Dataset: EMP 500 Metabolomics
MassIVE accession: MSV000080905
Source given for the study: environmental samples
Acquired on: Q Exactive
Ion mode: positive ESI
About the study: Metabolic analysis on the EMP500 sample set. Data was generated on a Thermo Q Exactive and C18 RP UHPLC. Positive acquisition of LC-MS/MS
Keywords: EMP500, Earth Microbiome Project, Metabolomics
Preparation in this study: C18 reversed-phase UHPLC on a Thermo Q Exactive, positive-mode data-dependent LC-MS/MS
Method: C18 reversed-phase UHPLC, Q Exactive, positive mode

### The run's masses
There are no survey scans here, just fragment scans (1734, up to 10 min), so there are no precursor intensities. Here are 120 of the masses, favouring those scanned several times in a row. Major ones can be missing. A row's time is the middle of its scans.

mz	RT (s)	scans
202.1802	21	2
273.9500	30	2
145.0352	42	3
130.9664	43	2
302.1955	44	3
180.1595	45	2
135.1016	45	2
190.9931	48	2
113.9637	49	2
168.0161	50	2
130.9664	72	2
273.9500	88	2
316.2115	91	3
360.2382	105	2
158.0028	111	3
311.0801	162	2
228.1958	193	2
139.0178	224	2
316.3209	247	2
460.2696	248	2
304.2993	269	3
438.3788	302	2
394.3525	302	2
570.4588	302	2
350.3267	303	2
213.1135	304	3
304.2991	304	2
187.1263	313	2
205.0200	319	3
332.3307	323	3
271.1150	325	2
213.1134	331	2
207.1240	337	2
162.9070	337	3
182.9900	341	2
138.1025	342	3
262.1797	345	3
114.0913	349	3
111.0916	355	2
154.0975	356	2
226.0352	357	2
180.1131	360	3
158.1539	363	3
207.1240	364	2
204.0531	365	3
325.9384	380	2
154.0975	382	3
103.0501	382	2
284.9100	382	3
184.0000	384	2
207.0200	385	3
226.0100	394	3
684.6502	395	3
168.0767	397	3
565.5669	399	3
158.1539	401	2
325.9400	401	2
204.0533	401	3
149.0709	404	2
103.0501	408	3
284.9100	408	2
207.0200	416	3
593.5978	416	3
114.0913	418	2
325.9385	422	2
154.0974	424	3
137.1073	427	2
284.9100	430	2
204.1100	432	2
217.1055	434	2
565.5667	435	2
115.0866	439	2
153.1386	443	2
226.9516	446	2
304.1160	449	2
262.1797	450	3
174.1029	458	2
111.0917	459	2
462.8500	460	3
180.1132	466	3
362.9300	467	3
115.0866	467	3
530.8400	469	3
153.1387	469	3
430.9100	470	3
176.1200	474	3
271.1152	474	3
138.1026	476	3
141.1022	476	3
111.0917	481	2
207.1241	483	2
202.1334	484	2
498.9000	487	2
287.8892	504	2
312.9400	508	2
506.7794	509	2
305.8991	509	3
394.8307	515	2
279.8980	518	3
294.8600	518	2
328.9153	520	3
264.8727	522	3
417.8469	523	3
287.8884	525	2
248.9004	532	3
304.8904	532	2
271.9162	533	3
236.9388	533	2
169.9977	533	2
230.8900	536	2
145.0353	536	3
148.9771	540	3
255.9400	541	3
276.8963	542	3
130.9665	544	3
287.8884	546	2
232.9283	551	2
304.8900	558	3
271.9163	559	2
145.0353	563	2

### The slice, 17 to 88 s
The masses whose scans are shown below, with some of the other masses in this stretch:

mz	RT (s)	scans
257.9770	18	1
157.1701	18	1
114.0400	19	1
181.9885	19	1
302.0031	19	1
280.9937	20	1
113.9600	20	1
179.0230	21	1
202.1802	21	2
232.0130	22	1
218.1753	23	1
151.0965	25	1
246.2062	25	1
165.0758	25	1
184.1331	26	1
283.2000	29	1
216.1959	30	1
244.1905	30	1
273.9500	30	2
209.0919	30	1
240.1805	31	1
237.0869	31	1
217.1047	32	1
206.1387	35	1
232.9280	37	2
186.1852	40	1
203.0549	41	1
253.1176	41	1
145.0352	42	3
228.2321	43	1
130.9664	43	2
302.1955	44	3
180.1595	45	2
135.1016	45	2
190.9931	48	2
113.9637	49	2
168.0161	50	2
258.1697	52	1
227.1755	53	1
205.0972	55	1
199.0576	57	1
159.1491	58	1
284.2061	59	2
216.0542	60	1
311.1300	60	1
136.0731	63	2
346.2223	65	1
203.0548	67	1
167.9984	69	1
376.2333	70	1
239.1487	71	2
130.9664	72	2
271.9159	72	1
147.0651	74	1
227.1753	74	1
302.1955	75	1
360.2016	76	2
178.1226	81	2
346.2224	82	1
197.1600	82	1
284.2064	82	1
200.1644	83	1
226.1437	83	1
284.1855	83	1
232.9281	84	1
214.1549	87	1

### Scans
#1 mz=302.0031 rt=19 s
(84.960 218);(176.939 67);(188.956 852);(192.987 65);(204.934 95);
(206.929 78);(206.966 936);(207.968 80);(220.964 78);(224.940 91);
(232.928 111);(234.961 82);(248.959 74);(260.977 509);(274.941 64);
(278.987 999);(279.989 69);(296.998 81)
Likely inorganic or metal-containing ion. (p = 0.65)

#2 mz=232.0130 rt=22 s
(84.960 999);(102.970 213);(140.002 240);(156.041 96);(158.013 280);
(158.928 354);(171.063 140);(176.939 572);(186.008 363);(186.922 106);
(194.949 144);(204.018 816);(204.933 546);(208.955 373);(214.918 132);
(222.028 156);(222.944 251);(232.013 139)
Precursor loses CO to 204.018, CH2O2 to 186.008, C2H2O3 to 158.013, C5H7NO3 to 102.970. Formula: undetermined. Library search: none.

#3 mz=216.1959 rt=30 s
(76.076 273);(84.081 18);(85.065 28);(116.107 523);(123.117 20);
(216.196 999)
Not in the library, but it fragments like 4-Hydroxy-1-(2-hydroxyethyl)-2,2,6,6-tetramethylpiperidine (CC1(C)CC(O)CC(C)(C)N1CCO) offset by +14.0157 = +CH2. 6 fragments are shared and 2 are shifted. Formula C12H25NO2, [M+H]+. The link is tentative.
Annotated peaks: 216.196: precursor; 123.117: C9H15+; 116.107: C6H14NO+ (loss of C6H12O); 85.065: C5H9O+ (loss of C7H17NO); 84.081: C5H10N+ (loss of C7H16O2); 76.076: C3H10NO+ (loss of C9H16O)

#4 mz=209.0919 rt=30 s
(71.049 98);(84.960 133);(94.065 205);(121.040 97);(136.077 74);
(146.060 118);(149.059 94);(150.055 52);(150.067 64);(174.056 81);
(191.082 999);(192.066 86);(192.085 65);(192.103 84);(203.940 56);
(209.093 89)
Best structure, with high confidence: Kynurenine, Nc1ccccc1C(=O)CC(N)C(=O)O (C10H12N2O3, [M+H]+). (p = 0.93). Class: Organooxygen compounds.
Chance of each structure for C10H12N2O3 [M+H]+: 93% Kynurenine, Nc1ccccc1C(=O)CC(N)C(=O)O; 7% something else
Annotated peaks: 209.093: precursor; 192.066: C10H10NO3+ (loss of NH3); 191.082: C10H11N2O2+ (loss of H2O); 174.056: C10H8NO2+ (loss of H2O + NH3); 150.055: C8H8NO2+ (loss of C2H5NO); 149.059: C9H9O2+ (loss of CH4N2O); 146.060: C9H8NO+ (loss of CH5NO2); 136.077: C8H10NO+ (piece *CC(=O)c1ccccc1N); 121.040: C6H5N2O+ (loss of C4H8O2); 94.065: C6H8N+ (piece *c1ccccc1N); 71.049: C4H7O+ (loss of C6H6N2O2)

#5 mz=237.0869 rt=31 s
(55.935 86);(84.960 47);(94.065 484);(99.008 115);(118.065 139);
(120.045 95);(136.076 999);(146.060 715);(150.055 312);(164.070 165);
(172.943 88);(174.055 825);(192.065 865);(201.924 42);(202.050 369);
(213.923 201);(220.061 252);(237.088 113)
Level 2: Formylkynurenine | C11H12N2O4 | [M+H]+ | NC(CC(=O)c1ccccc1NC=O)C(=O)O. Compound class: Organooxygen compounds.
Annotated peaks: 237.088: precursor; 220.061: C11H10NO4+ (loss of NH3); 202.050: C11H8NO3+ (loss of H2O + NH3); 192.065: C10H10NO3+ (loss of CH3NO); 174.055: C10H8NO2+ (loss of CH5NO2); 164.070: C9H10NO2+ (piece *CC(=O)c1ccccc1NC=O); 150.055: C8H8NO2+ (piece *C(=O)c1ccccc1NC=O); 146.060: C9H8NO+ (loss of C2H5NO3); 136.076: C8H10NO+ (loss of C3H3NO3); 120.045: C7H6NO+ (piece *c1ccccc1NC=O); 118.065: C8H8N+ (loss of C3H5NO4); 99.008: C4H3O3+ (loss of C7H10N2O); 94.065: C6H8N+ (loss of C5H5NO4)

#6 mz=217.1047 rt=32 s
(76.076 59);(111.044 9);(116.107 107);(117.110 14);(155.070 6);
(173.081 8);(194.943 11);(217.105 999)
Ion formula probably C9H14N4NaO+. This scan alone may not settle the call.

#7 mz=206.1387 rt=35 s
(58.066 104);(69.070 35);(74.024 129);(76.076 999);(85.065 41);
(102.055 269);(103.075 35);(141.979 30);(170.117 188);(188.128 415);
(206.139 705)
C9H19NO4, seen as [M+H]+. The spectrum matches Dexpanthenol, CC(C)(CO)C(O)C(=O)NCCCO (MSI level 2). Class: Lipids and lipid-like molecules / Fatty Acyls.
Annotated peaks: 206.139: precursor; 188.128: C9H18NO3+ (loss of H2O); 170.117: C9H16NO2+ (loss of 2 H2O); 103.075: C5H11O2+ (piece *C(O)C(C)(C)CO); 102.055: C4H8NO2+ (piece *C(=O)NCCCO); 85.065: C5H9O+ (loss of C4H11NO3); 76.076: C3H10NO+ (loss of C6H10O3); 74.024: C2H4NO2+ (loss of C7H16O2); 69.070: C5H9+ (loss of C4H11NO4); 58.066: C3H8N+ (loss of C6H12O4)

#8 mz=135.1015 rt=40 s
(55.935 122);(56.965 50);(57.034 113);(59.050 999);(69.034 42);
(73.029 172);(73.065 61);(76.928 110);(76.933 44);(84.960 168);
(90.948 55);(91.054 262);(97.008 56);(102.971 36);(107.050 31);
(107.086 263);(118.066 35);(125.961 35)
Ion C6H15O3+, likely [M+H]+ of C6H14O3; structure open. (p = 0.97). Class: Organooxygen compounds.
Chance of each structure for C6H14O3 [M+H]+: 4% Diglyme, COCCOCCOC; 3% poly(propylene glycol) macromolecule, CC(O)COC(C)CO; 3% 1,1'-oxydi-2-propanol, CC(O)COCC(C)O; 90% something else
Annotated peaks: 73.065: C4H9O+ (loss of C2H6O2); 73.029: C3H5O2+; 69.034: C4H5O+; 59.050: C3H7O+ (loss of C3H8O2); 57.034: C3H5O+

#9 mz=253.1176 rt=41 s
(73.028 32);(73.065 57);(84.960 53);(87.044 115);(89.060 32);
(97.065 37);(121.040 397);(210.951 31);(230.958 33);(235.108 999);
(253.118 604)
Ion formula probably C12H17N2O4+. (p = 0.75).
Chance of each structure for C12H16N2O4 [M+H]+: 10% 6-[(2-oxo-1H-pyridine-3-carbonyl)amino]hexanoic acid, O=C(O)CCCCCNC(=O)c1ccc[nH]c1=O; 90% something else
Annotated peaks: 253.118: precursor; 235.108: C12H15N2O3+ (loss of H2O); 121.040: C6H5N2O+ (loss of C6H12O3); 87.044: C4H7O2+ (loss of C8H10N2O2); 73.065: C4H9O+ (loss of C8H8N2O3)

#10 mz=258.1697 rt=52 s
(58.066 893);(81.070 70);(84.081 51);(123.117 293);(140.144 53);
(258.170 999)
Ion C13H24NO4+, likely [M+H]+ of C13H23NO4; structure open. (p = 0.99).
Chance of each structure for C13H23NO4 [M+H]+: 39% 4-oxo-4-(2,2,6,6-tetramethylpiperidin-4-yl)oxybutanoic acid, CC1(C)CC(OC(=O)CCC(=O)O)CC(C)(C)N1; 7% COC(=O)CC(=O)OC1CC(C)(C)NC(C)(C)C1; 54% something else
Annotated peaks: 258.170: precursor; 140.144: C9H18N+ (loss of C4H6O4); 123.117: C9H15+ (loss of C4H9NO4); 84.081: C5H10N+ (loss of C8H14O4); 81.070: C6H9+ (loss of C7H15NO4); 58.066: C3H8N+

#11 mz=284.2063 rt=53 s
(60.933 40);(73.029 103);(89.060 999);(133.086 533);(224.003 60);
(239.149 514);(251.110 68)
Ion C12H30NO6+, likely [M+NH4]+ of C12H26O6; structure open. (p = 0.91). Class: Organooxygen compounds.
Chance of each structure for C12H26O6 [M+NH4]+: 54% 3,6,9,12,15-Pentaoxaheptadecan-1-ol, CCOCCOCCOCCOCCOCCO; 46% something else
Annotated peaks: 239.149: C10H23O6+ (loss of C2H7N); 133.086: C6H13O3+; 89.060: C4H9O2+; 73.029: C3H5O2+

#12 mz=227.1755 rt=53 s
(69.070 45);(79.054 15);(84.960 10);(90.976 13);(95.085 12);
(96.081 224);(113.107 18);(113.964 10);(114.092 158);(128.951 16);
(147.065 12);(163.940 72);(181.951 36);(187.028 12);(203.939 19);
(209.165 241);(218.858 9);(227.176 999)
The ion is C12H23N2O2+. (p = 0.99).
Annotated peaks: 227.176: precursor; 209.165: C12H21N2O+ (loss of H2O); 114.092: C6H12NO+ (loss of C6H11NO); 113.107: C6H13N2+ (loss of C6H10O2); 96.081: C6H10N+ (loss of C6H13NO2); 95.085: C7H11+ (loss of C5H12N2O2); 79.054: C6H7+ (loss of C6H16N2O2); 69.070: C5H9+ (loss of C7H14N2O2)

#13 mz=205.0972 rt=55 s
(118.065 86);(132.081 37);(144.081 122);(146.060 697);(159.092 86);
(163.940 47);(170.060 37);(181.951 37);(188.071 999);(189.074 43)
Level 2: Tryptophan | C11H12N2O2 | [M+H]+ | NC(Cc1c[nH]c2ccccc12)C(=O)O The spectrum does not separate it from O=C(O)CNCc1c[nH]c2ccccc12. Class: Indoles and derivatives.
Annotated peaks: 188.071: C11H10NO2+ (loss of NH3); 170.060: C11H8NO+ (loss of H2O + NH3); 159.092: C10H11N2+ (loss of CH2O2); 146.060: C9H8NO+ (loss of C2H5NO); 144.081: C10H10N+ (loss of CH3NO2); 132.081: C9H10N+ (loss of C2H3NO2); 118.065: C8H8N+ (loss of C3H5NO2)

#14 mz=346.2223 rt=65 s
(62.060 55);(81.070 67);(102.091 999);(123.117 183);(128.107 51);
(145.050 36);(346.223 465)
Ion C17H32NO6+, likely [M+H]+ of C17H31NO6; structure open. (p = 0.99).
Chance of each structure for C17H31NO6 [M+H]+: 16% CC1(C)CC(OC(=O)CCC(=O)OCCO)CC(C)(C)N1CCO (in silico); 5% CC1(C)CC(OCCOC(=O)CCC(=O)O)CC(C)(C)N1CCO (in silico); 79% something else
Annotated peaks: 346.223: precursor; 128.107: C7H14NO+; 123.117: C9H15+; 102.091: C5H12NO+; 81.070: C6H9+; 62.060: C2H8NO+

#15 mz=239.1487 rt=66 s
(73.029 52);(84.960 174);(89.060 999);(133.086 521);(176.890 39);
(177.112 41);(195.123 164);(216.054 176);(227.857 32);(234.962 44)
The ion is C10H23O6+. (p = 1.00). Class: Organooxygen compounds. Possibly formed in the source.
Annotated peaks: 195.123: C8H19O5+ (loss of C2H4O); 177.112: C8H17O4+ (loss of C2H6O2); 133.086: C6H13O3+ (loss of C4H10O3); 89.060: C4H9O2+ (loss of C6H14O4); 73.029: C3H5O2+

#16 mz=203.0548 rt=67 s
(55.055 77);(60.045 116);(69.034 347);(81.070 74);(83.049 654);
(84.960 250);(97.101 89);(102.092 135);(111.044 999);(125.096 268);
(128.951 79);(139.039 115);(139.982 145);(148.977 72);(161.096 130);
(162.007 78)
The ion is C8H11O6+. (p = 0.98).
Chance of each structure for C8H10O6 [M+H]+: 7% diformyl hexanedioate, O=COC(=O)CCCCC(=O)OC=O; 4% O=COC1COC2C(OC=O)COC12 (in silico); 89% something else
Annotated peaks: 139.039: C7H7O3+ (loss of CH2O2 + H2O); 111.044: C6H7O2+ (loss of C2H4O4); 83.049: C5H7O+ (loss of C3H4O5); 81.070: C6H9+ (loss of C2H2O6); 69.034: C4H5O+ (loss of C4H6O5); 55.055: C4H7+ (loss of C4H4O6)

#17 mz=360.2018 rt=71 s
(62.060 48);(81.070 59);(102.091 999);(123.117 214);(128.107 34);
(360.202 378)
Ion C17H30NO7+, likely [M+H]+ of C17H29NO7; structure open. (p = 0.92).
Chance of each structure for C17H29NO7 [M+H]+: 13% CC1(C)CC(OC(=O)CC(CC(=O)O)C(=O)O)CC(C)(C)N1CCO (in silico); 87% something else
Annotated peaks: 360.202: precursor; 123.117: C9H15+; 102.091: C5H12NO+; 81.070: C6H9+; 62.060: C2H8NO+

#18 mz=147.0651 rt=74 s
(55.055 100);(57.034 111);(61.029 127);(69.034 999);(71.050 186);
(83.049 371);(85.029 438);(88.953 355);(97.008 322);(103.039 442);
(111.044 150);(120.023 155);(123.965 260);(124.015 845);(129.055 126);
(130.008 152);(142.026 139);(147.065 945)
The ion is C6H11O4+. Possibly formed in the source. (p = 1.00).
Annotated peaks: 147.065: precursor; 129.055: C6H9O3+ (loss of H2O); 111.044: C6H7O2+ (loss of 2 H2O); 103.039: C4H7O3+ (loss of C2H4O); 85.029: C4H5O2+ (loss of C2H6O2); 83.049: C5H7O+ (loss of CH2O2 + H2O); 71.050: C4H7O+ (loss of C2H4O3); 69.034: C4H5O+ (loss of C2H6O3); 61.029: C2H5O2+ (loss of C4H6O2); 57.034: C3H5O+ (loss of C3H6O3); 55.055: C4H7+ (loss of C2H4O4)

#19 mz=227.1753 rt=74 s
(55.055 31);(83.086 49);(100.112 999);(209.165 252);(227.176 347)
The ion is C12H23N2O2+. (p = 1.00).
Annotated peaks: 227.176: precursor; 209.165: C12H21N2O+ (loss of H2O); 100.112: C6H14N+ (loss of C6H9NO2); 83.086: C6H11+ (loss of C6H12N2O2)

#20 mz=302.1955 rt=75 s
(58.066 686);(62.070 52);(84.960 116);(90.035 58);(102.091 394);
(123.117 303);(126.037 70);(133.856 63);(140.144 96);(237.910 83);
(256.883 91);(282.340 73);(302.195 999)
Ion C15H28NO5+, likely [M+H]+ of C15H27NO5; structure open. (p = 0.94). Class: Fatty Acyls.
Chance of each structure for C15H27NO5 [M+H]+: 45% CC1(C)CC(OC(=O)CCC(=O)OCCO)CC(C)(C)N1; 3% CC1(C)CC(OCCOC(=O)CCC(=O)O)CC(C)(C)N1 (in silico); 52% something else
Annotated peaks: 302.195: precursor; 140.144: C9H18N+ (loss of C6H10O5); 123.117: C9H15+ (loss of C6H13NO5); 102.091: C5H12NO+; 90.035: C6H4N+; 58.066: C3H8N+

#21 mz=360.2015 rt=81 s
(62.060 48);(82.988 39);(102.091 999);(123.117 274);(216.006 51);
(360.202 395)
Ion C17H30NO7+, likely [M+H]+ of C17H29NO7; structure open. (p = 0.91).
Chance of each structure for C17H29NO7 [M+H]+: 13% CC1(C)CC(OC(=O)CC(CC(=O)O)C(=O)O)CC(C)(C)N1CCO (in silico); 87% something else
Annotated peaks: 360.202: precursor; 123.117: C9H15+; 102.091: C5H12NO+; 62.060: C2H8NO+

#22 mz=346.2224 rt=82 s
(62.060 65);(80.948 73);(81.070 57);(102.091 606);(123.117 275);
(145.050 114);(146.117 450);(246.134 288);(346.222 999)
Ion formula probably C17H32NO6+. (p = 0.58).
Annotated peaks: 346.222: precursor; 246.134: C11H20NO5+ (loss of C6H12O); 146.117: C7H16NO2+; 145.050: C6H9O4+; 123.117: C9H15+; 102.091: C5H12NO+; 81.070: C6H9+; 62.060: C2H8NO+

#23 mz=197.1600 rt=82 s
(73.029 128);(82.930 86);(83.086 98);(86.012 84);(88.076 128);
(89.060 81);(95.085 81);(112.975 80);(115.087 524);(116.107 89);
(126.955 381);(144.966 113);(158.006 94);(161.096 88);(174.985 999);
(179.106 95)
Formula: undetermined. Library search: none.

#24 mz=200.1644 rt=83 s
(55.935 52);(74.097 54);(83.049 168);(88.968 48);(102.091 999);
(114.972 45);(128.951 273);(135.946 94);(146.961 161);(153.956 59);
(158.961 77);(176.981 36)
The ion is C11H22NO2+. (p = 0.93).
Annotated peaks: 83.049: C5H7O+ (loss of C6H15NO)

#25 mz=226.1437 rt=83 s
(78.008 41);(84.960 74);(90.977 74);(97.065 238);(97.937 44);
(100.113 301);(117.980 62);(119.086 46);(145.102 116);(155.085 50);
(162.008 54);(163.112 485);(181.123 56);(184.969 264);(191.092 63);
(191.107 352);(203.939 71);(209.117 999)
The ion is C12H20NO3+. (p = 0.99).
Annotated peaks: 209.117: C12H17O3+ (loss of NH3); 191.107: C12H15O2+ (loss of H2O + NH3); 181.123: C11H17O2+ (loss of CH3NO); 163.112: C11H15O+ (loss of CH5NO2); 155.085: C12H11+; 145.102: C11H13+; 119.086: C9H11+ (loss of C3H9NO3); 100.113: C6H14N+ (loss of C6H6O3); 97.065: C6H9O+ (loss of C6H11NO2)

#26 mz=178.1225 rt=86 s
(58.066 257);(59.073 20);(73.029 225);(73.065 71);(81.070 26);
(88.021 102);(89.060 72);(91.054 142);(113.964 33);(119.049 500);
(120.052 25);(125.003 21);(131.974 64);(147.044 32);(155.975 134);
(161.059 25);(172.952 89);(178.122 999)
The ion is C11H16NO+. (p = 1.00).
Chance of each structure for C11H16NO [M]+: 40% trimethyl(phenacyl)azanium, C[N+](C)(C)CC(=O)c1ccccc1; 14% (2-formylphenyl)methyl-trimethylazanium, C[N+](C)(C)Cc1ccccc1C=O; 10% (3-formylphenyl)methyl-trimethylazanium, C[N+](C)(C)Cc1cccc(C=O)c1; 3% (4-formylphenyl)methyl-trimethylazanium, C[N+](C)(C)Cc1ccc(C=O)cc1; 33% something else
Annotated peaks: 178.122: precursor; 119.049: C8H7O+ (loss of C3H9N); 91.054: C7H7+ (loss of C4H9NO); 81.070: C6H9+ (loss of C5H7NO); 73.065: C4H9O+ (loss of C7H7N); 58.066: C3H8N+ (loss of C8H8O)

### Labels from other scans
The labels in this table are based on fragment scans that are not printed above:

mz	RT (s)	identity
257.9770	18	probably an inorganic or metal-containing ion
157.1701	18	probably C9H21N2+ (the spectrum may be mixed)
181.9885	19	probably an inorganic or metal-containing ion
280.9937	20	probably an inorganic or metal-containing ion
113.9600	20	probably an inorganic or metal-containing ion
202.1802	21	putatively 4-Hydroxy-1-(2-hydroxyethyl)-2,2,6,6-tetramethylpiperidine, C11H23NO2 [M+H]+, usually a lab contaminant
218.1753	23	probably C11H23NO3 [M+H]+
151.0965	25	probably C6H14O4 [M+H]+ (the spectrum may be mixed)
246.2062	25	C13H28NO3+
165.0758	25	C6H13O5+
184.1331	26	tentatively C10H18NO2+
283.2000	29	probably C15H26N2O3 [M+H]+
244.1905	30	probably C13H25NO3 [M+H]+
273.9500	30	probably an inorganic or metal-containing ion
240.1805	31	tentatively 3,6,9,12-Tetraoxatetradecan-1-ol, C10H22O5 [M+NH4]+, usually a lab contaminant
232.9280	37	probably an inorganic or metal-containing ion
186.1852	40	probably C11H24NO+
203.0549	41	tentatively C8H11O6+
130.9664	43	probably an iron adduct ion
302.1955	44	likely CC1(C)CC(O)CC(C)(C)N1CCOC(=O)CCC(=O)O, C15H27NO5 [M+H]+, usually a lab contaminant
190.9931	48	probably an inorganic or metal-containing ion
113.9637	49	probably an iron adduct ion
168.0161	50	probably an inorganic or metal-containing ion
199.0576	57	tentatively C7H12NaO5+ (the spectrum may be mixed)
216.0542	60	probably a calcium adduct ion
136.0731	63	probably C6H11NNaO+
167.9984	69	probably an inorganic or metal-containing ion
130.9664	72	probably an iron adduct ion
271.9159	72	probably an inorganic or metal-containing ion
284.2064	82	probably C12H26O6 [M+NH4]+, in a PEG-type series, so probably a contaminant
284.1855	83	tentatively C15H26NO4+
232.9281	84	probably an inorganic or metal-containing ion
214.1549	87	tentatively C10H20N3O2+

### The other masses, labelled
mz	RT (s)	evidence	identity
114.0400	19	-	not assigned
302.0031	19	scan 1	probably an inorganic or metal-containing ion
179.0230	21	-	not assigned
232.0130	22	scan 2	not assigned
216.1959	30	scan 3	probably C12H25NO2 [M+H]+
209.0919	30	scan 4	Kynurenine, C10H12N2O3 [M+H]+
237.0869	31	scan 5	putatively Formylkynurenine, C11H12N2O4 [M+H]+
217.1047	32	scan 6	tentatively C9H14N4NaO+
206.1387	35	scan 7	putatively Dexpanthenol, C9H19NO4 [M+H]+
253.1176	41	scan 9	tentatively C12H17N2O4+
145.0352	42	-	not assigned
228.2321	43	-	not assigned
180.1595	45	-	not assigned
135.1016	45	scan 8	probably C6H14O3 [M+H]+
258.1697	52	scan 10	probably C13H23NO4 [M+H]+
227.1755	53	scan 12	C12H23N2O2+
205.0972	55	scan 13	putatively Tryptophan or an isomer, C11H12N2O2 [M+H]+
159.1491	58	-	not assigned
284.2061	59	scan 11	probably C12H26O6 [M+NH4]+
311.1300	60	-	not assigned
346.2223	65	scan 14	probably C17H31NO6 [M+H]+
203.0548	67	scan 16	C8H11O6+
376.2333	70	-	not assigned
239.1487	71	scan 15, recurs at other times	C10H23O6+ (perhaps background, or a peak's tail)
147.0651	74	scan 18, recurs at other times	C6H11O4+ (perhaps background, or a peak's tail)
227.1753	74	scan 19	C12H23N2O2+
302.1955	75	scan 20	probably C15H27NO5 [M+H]+
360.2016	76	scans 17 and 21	probably C17H29NO7 [M+H]+
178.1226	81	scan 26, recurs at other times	C11H16NO+ (perhaps background, or a peak's tail)
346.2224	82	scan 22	tentatively C17H32NO6+
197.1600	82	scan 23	not assigned
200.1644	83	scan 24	C11H22NO2+
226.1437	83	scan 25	C12H20NO3+